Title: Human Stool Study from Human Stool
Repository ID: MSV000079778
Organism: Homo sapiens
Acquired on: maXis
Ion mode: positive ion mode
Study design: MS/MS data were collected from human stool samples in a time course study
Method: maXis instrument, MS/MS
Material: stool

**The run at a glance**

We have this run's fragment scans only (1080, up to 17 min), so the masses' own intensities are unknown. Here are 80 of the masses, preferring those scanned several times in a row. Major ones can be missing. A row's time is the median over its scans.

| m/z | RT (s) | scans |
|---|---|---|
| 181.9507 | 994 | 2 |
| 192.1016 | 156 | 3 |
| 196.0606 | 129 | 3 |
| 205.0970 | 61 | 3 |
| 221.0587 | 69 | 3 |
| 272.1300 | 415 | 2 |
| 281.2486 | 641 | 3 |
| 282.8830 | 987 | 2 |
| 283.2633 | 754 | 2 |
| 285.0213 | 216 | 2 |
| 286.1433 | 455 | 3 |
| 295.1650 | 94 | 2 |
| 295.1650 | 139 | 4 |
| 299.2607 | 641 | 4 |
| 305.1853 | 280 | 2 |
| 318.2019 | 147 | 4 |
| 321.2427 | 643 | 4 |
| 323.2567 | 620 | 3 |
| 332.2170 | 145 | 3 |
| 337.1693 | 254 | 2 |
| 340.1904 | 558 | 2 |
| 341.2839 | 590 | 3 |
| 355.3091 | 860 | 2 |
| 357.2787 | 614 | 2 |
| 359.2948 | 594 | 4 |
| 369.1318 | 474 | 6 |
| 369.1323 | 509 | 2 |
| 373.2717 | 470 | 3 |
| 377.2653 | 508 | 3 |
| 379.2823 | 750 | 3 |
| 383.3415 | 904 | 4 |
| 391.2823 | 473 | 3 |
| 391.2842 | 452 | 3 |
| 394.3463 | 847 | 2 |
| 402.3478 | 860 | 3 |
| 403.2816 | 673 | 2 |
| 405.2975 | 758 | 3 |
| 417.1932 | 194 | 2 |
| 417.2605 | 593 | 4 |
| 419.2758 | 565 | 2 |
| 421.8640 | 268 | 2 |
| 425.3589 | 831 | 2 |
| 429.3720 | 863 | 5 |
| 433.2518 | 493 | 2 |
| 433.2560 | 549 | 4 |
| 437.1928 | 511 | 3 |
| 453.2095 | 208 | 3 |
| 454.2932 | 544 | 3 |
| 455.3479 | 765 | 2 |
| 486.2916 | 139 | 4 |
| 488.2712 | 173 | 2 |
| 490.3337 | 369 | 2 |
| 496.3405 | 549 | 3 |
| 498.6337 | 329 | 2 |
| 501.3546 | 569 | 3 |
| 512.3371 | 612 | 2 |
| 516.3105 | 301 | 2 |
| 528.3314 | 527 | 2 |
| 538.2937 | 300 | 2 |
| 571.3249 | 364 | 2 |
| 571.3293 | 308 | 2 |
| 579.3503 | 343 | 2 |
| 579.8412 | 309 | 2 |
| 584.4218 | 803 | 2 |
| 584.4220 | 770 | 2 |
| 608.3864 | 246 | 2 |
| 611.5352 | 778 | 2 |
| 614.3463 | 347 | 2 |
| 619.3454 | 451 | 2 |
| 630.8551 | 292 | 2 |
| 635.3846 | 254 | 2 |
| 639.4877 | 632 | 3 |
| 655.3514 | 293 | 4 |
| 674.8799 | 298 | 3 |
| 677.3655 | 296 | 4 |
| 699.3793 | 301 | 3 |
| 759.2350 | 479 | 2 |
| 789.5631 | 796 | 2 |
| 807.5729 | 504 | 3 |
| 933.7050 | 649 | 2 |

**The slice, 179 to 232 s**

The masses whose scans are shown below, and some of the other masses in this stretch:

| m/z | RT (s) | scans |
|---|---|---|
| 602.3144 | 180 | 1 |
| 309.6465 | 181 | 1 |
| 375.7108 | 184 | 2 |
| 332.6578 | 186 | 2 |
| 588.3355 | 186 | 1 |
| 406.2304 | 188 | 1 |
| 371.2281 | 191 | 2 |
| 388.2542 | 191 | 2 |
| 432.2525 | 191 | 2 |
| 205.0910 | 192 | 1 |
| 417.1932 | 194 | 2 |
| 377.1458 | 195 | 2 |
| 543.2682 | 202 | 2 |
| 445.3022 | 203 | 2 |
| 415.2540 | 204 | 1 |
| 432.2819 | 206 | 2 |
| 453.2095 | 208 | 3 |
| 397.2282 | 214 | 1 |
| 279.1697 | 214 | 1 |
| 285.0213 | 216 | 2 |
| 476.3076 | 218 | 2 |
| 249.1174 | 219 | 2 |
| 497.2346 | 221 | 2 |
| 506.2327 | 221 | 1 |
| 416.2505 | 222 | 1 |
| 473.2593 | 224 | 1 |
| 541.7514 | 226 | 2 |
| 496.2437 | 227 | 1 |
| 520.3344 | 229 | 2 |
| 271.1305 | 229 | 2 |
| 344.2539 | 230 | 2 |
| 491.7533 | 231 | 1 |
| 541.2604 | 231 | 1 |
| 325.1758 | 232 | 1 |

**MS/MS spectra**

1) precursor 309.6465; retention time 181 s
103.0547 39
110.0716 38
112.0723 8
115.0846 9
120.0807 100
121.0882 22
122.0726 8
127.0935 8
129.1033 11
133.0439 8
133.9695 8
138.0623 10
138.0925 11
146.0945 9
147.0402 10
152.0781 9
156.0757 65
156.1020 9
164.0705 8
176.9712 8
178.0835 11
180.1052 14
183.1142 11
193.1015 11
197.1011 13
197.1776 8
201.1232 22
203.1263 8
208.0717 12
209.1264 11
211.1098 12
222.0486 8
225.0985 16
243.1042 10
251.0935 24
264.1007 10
By mass alone: 103.0547 C8H7+.

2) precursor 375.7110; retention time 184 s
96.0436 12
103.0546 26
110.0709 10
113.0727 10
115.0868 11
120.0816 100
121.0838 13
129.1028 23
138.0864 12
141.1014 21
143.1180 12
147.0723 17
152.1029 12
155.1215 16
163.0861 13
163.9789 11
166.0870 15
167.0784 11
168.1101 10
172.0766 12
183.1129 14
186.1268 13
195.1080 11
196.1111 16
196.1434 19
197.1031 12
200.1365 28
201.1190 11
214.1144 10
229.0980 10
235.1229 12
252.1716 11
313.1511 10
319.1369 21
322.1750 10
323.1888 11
By mass alone: 120.0816 C8H10N+, 115.0868 C5H11N2O+, 103.0546 C8H7+. Possible markers: 120.0816 (phenylalanine immonium).

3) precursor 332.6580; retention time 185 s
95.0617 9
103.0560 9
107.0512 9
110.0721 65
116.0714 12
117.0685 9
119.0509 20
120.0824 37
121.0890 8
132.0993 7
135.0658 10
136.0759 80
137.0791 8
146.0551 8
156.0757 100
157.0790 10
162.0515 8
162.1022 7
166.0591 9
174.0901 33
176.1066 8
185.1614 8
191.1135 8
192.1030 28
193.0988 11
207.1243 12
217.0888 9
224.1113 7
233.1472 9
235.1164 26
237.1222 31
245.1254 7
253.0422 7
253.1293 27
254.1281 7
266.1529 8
By mass alone: 116.0714 C5H10NO2+, 95.0617 C5H7N2+.

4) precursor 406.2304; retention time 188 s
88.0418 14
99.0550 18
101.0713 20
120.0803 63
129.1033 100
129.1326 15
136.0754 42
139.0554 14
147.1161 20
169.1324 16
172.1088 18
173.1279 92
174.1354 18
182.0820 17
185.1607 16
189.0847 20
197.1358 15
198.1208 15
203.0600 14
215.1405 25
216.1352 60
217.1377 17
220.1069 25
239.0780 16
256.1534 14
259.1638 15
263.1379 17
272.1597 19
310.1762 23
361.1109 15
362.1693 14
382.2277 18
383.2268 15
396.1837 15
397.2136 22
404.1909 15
By mass alone: 129.1033 C6H13N2O+, 101.0713 C4H9N2O+.

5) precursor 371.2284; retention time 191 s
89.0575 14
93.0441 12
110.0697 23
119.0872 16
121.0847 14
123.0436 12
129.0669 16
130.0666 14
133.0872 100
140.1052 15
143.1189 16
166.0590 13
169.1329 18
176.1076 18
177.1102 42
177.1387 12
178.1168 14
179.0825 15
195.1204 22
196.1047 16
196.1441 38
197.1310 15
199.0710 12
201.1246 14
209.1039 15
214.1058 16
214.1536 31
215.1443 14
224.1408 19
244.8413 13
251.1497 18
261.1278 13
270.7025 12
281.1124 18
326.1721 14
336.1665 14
The ion is C16H35O9+. This scan alone may not settle the call. Some main peaks are unassigned, so the spectrum may be mixed.

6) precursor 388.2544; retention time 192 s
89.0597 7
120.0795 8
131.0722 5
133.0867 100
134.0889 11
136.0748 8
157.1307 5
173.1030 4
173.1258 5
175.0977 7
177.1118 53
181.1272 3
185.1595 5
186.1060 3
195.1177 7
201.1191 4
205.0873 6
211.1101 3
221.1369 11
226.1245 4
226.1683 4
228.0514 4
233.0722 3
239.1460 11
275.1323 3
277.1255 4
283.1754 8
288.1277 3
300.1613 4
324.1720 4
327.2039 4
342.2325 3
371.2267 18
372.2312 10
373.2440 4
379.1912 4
[M+NH4]+ of C16H34O9, probably Octaethylene glycol, OCCOCCOCCOCCOCCOCCOCCOCCO.
Possible structures for C16H34O9 [M+NH4]+ (probability):
  Octaethylene glycol, OCCOCCOCCOCCOCCOCCOCCOCCO 84%
  other 16%
Assigned peaks:
  371.2267 C16H35O9+ loss of NH3
  327.2039 C14H31O8+ from *OCCOCCOCCOCCOCCOCCOCCO
  283.1754 C12H27O7+ from *OCCOCCOCCOCCOCCOCCO
  205.0873 C12H13O3+
  195.1177 C15H15+
  177.1118 C8H17O4+ from *CCOCCOCCOCCO
  175.0977 C8H15O4+
  133.0867 C6H13O3+ from *CCOCCOCCO
  89.0597 C4H9O2+ from *CCOCCO

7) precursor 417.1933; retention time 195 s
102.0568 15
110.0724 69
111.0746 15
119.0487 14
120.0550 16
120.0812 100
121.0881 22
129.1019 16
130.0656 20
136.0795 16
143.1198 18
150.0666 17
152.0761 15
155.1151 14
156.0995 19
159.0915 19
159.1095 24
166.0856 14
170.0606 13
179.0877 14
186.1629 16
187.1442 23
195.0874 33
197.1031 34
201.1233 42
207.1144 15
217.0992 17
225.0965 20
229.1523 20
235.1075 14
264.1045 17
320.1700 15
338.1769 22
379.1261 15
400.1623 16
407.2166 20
By mass alone: 130.0656 C9H8N+, 120.0812 C8H10N+. Possible markers: 130.0656 (indole methylene), 120.0812 (phenylalanine immonium).

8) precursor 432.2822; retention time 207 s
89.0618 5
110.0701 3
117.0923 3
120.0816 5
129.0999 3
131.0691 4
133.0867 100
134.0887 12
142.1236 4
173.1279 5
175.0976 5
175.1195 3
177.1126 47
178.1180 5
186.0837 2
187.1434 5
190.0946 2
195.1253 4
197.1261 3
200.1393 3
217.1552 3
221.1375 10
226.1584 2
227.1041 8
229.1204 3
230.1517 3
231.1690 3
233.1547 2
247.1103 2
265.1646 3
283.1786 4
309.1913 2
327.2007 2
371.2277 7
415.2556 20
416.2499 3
[M+NH4]+ of C18H38O10, probably Nonaethylene glycol, OCCOCCOCCOCCOCCOCCOCCOCCOCCO.
Possible structures for C18H38O10 [M+NH4]+ (probability):
  Nonaethylene glycol, OCCOCCOCCOCCOCCOCCOCCOCCOCCO 87%
  other 13%
Assigned peaks:
  415.2556 C18H39O10+ loss of NH3
  371.2277 C16H35O9+ from *OCCOCCOCCOCCOCCOCCOCCOCCO
  221.1375 C10H21O5+ from *CCOCCOCCOCCOCCO
  177.1126 C8H17O4+ from *CCOCCOCCOCCO
  175.0976 C8H15O4+
  133.0867 C6H13O3+ from *CCOCCOCCO

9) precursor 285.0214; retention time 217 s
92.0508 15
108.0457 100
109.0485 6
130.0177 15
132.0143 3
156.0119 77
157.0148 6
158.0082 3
[M+H]+ of C10H9ClN4O2S, probably Sulfachloropyridazine, Nc1ccc(S(=O)(=O)Nc2ccc(Cl)nn2)cc1. Class: Benzene and substituted derivatives.
Possible structures for C10H9ClN4O2S [M+H]+ (probability):
  Sulfachloropyridazine, Nc1ccc(S(=O)(=O)Nc2ccc(Cl)nn2)cc1 90%
  Sulfaclozine, Nc1ccc(S(=O)(=O)Nc2cncc(Cl)n2)cc1 4%
  other 6%
Assigned peaks:
  156.0119 C6H6NO2S+ from *S(=O)(=O)c1ccc(N)cc1
  108.0457 C6H6NO+ loss of C4H4ClN3OS
  92.0508 C6H6N+ from *c1ccc(N)cc1

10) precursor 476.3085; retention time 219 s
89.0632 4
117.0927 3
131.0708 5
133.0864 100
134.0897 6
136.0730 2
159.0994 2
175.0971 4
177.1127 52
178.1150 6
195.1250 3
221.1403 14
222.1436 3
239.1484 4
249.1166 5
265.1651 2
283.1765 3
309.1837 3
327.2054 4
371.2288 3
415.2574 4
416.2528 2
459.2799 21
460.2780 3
[M+NH4]+ of C20H42O11, probably decaethylene glycol, OCCOCCOCCOCCOCCOCCOCCOCCOCCOCCO.
Possible structures for C20H42O11 [M+NH4]+ (probability):
  decaethylene glycol, OCCOCCOCCOCCOCCOCCOCCOCCOCCOCCO 85%
  other 15%
Assigned peaks:
  459.2799 C20H43O11+ loss of NH3
  221.1403 C10H21O5+ from *CCOCCOCCOCCOCCO
  177.1127 C8H17O4+ from *CCOCCOCCOCCO
  133.0864 C6H13O3+ from *CCOCCOCCO
  131.0708 C6H11O3+

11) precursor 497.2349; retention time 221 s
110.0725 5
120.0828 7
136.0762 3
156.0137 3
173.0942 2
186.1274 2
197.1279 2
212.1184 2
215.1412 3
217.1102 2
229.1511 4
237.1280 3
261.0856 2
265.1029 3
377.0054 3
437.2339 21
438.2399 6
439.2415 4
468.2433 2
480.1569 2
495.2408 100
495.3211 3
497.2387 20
Appears at about the same time as scan 10, and the two masses fit one molecule, C20H42O11, as [M+NH4]+ there and [M+K]+ here. That would make the ion C20H42KO11+.

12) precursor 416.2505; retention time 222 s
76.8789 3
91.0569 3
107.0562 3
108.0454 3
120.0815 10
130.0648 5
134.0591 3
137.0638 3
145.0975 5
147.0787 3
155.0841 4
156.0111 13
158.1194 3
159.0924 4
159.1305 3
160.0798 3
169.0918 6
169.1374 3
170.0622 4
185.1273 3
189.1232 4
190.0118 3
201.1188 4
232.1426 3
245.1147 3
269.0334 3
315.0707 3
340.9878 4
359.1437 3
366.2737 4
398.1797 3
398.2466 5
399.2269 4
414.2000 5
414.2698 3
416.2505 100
Best ion formula, uncertain: C21H35N3NaO4+. This ion alone may not settle the call.

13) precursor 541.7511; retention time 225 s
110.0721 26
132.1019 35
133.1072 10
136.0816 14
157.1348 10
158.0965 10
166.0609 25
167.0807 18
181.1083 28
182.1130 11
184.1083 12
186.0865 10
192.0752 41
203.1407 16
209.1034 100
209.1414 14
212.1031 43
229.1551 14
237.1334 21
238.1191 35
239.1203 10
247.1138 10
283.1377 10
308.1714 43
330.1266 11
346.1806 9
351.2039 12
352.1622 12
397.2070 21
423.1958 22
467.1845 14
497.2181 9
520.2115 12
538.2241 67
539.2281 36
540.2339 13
By mass alone: 158.0965 C11H12N+, 157.1348 C8H17N2O+.

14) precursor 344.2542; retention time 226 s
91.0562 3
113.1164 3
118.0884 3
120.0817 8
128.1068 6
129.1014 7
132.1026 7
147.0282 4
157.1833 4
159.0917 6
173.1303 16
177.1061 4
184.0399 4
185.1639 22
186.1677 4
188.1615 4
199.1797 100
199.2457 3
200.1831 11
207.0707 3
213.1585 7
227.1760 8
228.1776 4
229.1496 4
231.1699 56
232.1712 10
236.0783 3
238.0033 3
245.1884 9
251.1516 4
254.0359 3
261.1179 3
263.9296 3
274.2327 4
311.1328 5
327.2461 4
Likely formula C17H33N3O4 ([M+H]+, ion C17H34N3O4+).
Possible structures for C17H33N3O4 [M+H]+ (probability):
  Leu-Leu-Val, CC(C)CC(N)C(=O)NC(CC(C)C)C(=O)NC(C(=O)O)C(C)C 8%
  Ile-Leu-Val, CCC(C)C(N)C(=O)NC(CC(C)C)C(=O)NC(C(=O)O)C(C)C 3%
  other 89%
Assigned peaks:
  231.1699 C11H23N2O3+ loss of C6H11NO
  227.1760 C12H23N2O2+ loss of C5H11NO2
  213.1585 C11H21N2O2+ loss of C6H13NO2
  199.1797 C11H23N2O+ loss of C6H11NO3
  185.1639 C10H21N2O+ loss of C7H13NO3
  159.0917 C10H11N2+
  132.1026 C6H14NO2+
  129.1014 C6H13N2O+
  128.1068 C7H14NO+
  120.0817 C8H10N+

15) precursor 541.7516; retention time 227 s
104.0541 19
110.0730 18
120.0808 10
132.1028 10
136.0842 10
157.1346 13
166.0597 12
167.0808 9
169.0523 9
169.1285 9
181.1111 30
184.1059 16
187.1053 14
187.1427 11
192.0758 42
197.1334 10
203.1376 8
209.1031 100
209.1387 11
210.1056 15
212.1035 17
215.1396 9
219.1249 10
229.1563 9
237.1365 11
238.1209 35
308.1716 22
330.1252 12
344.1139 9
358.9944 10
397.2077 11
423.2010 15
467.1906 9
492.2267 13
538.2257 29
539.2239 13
By mass alone: 157.1346 C8H17N2O+, 120.0808 C8H10N+.

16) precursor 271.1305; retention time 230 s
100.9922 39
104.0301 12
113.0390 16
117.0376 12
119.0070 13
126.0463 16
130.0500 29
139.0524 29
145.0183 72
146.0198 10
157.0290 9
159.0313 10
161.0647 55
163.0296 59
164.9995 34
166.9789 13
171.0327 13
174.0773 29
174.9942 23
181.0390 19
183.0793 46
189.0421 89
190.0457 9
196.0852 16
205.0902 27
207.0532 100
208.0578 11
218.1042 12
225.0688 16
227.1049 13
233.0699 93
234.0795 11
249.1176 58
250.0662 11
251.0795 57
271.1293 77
Probably not a sample metabolite as such: calcium adduct ion, CaC9H24N2O3Na+.

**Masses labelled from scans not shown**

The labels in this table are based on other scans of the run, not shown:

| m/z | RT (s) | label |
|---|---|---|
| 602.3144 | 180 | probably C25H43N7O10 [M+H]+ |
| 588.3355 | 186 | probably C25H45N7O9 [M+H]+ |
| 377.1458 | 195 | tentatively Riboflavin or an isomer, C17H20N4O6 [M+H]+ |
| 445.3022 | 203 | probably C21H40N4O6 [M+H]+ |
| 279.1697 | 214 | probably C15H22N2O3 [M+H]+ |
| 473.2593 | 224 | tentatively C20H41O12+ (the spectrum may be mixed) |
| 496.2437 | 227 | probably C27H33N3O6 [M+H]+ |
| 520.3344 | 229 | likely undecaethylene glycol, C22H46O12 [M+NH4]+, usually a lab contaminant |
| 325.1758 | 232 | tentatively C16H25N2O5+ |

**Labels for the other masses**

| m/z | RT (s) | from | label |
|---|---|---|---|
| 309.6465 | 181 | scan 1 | unknown |
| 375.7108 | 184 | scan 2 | unknown |
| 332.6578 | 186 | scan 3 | unknown |
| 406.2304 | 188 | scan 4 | unknown |
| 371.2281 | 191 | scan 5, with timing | probably [M+H]+ of the molecule that gives 388.2542 (likely Octaethylene glycol), usually a lab contaminant |
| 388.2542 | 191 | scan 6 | likely Octaethylene glycol, C16H34O9 [M+NH4]+, usually a lab contaminant |
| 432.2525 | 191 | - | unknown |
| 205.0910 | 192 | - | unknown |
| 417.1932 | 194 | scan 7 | unknown |
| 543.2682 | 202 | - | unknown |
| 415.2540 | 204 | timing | probably [M+H]+ of the molecule that gives 432.2819 (likely Nonaethylene glycol), usually a lab contaminant |
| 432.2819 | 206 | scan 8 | likely Nonaethylene glycol, C18H38O10 [M+NH4]+, usually a lab contaminant |
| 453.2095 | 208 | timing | probably [M+K]+ of the molecule that gives 432.2819 (likely Nonaethylene glycol), usually a lab contaminant |
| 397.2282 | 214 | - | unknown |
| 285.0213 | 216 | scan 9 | likely Sulfachloropyridazine, C10H9ClN4O2S [M+H]+, often an added standard |
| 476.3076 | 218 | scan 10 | likely decaethylene glycol, C20H42O11 [M+NH4]+, usually a lab contaminant |
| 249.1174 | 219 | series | probably a PEG-type polymer or detergent, one of a series with steps of C2H4O |
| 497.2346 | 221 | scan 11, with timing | probably [M+K]+ of the molecule that gives 476.3076 (likely decaethylene glycol), usually a lab contaminant |
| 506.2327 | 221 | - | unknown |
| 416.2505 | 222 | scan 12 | tentatively C21H35N3NaO4+ |
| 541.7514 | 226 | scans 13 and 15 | unknown |
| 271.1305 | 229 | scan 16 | probably a calcium adduct ion, in a PEG-type series, so probably a contaminant |
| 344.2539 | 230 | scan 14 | probably C17H33N3O4 [M+H]+ |
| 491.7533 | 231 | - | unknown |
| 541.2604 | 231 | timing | probably [M+K]+ of the molecule that gives 520.3344 (likely undecaethylene glycol), usually a lab contaminant |

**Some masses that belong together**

- At 191 s, 2 masses probably come from one molecule, likely Octaethylene glycol (C16H34O9), usually a lab contaminant: 388.2542 [M+NH4]+ and 371.2281 [M+H]+.
- At 206 s, 3 masses probably come from one molecule, likely Nonaethylene glycol (C18H38O10), usually a lab contaminant: 432.2819 [M+NH4]+, 415.2540 [M+H]+ and 453.2095 [M+K]+.
- At 218 s, 2 masses probably come from one molecule, likely decaethylene glycol (C20H42O11), usually a lab contaminant: 476.3076 [M+NH4]+ and 497.2346 [M+K]+.
- At 229 s, 2 masses probably come from one molecule, likely undecaethylene glycol (C22H46O12), usually a lab contaminant: 520.3344 [M+NH4]+ and 541.2604 [M+K]+.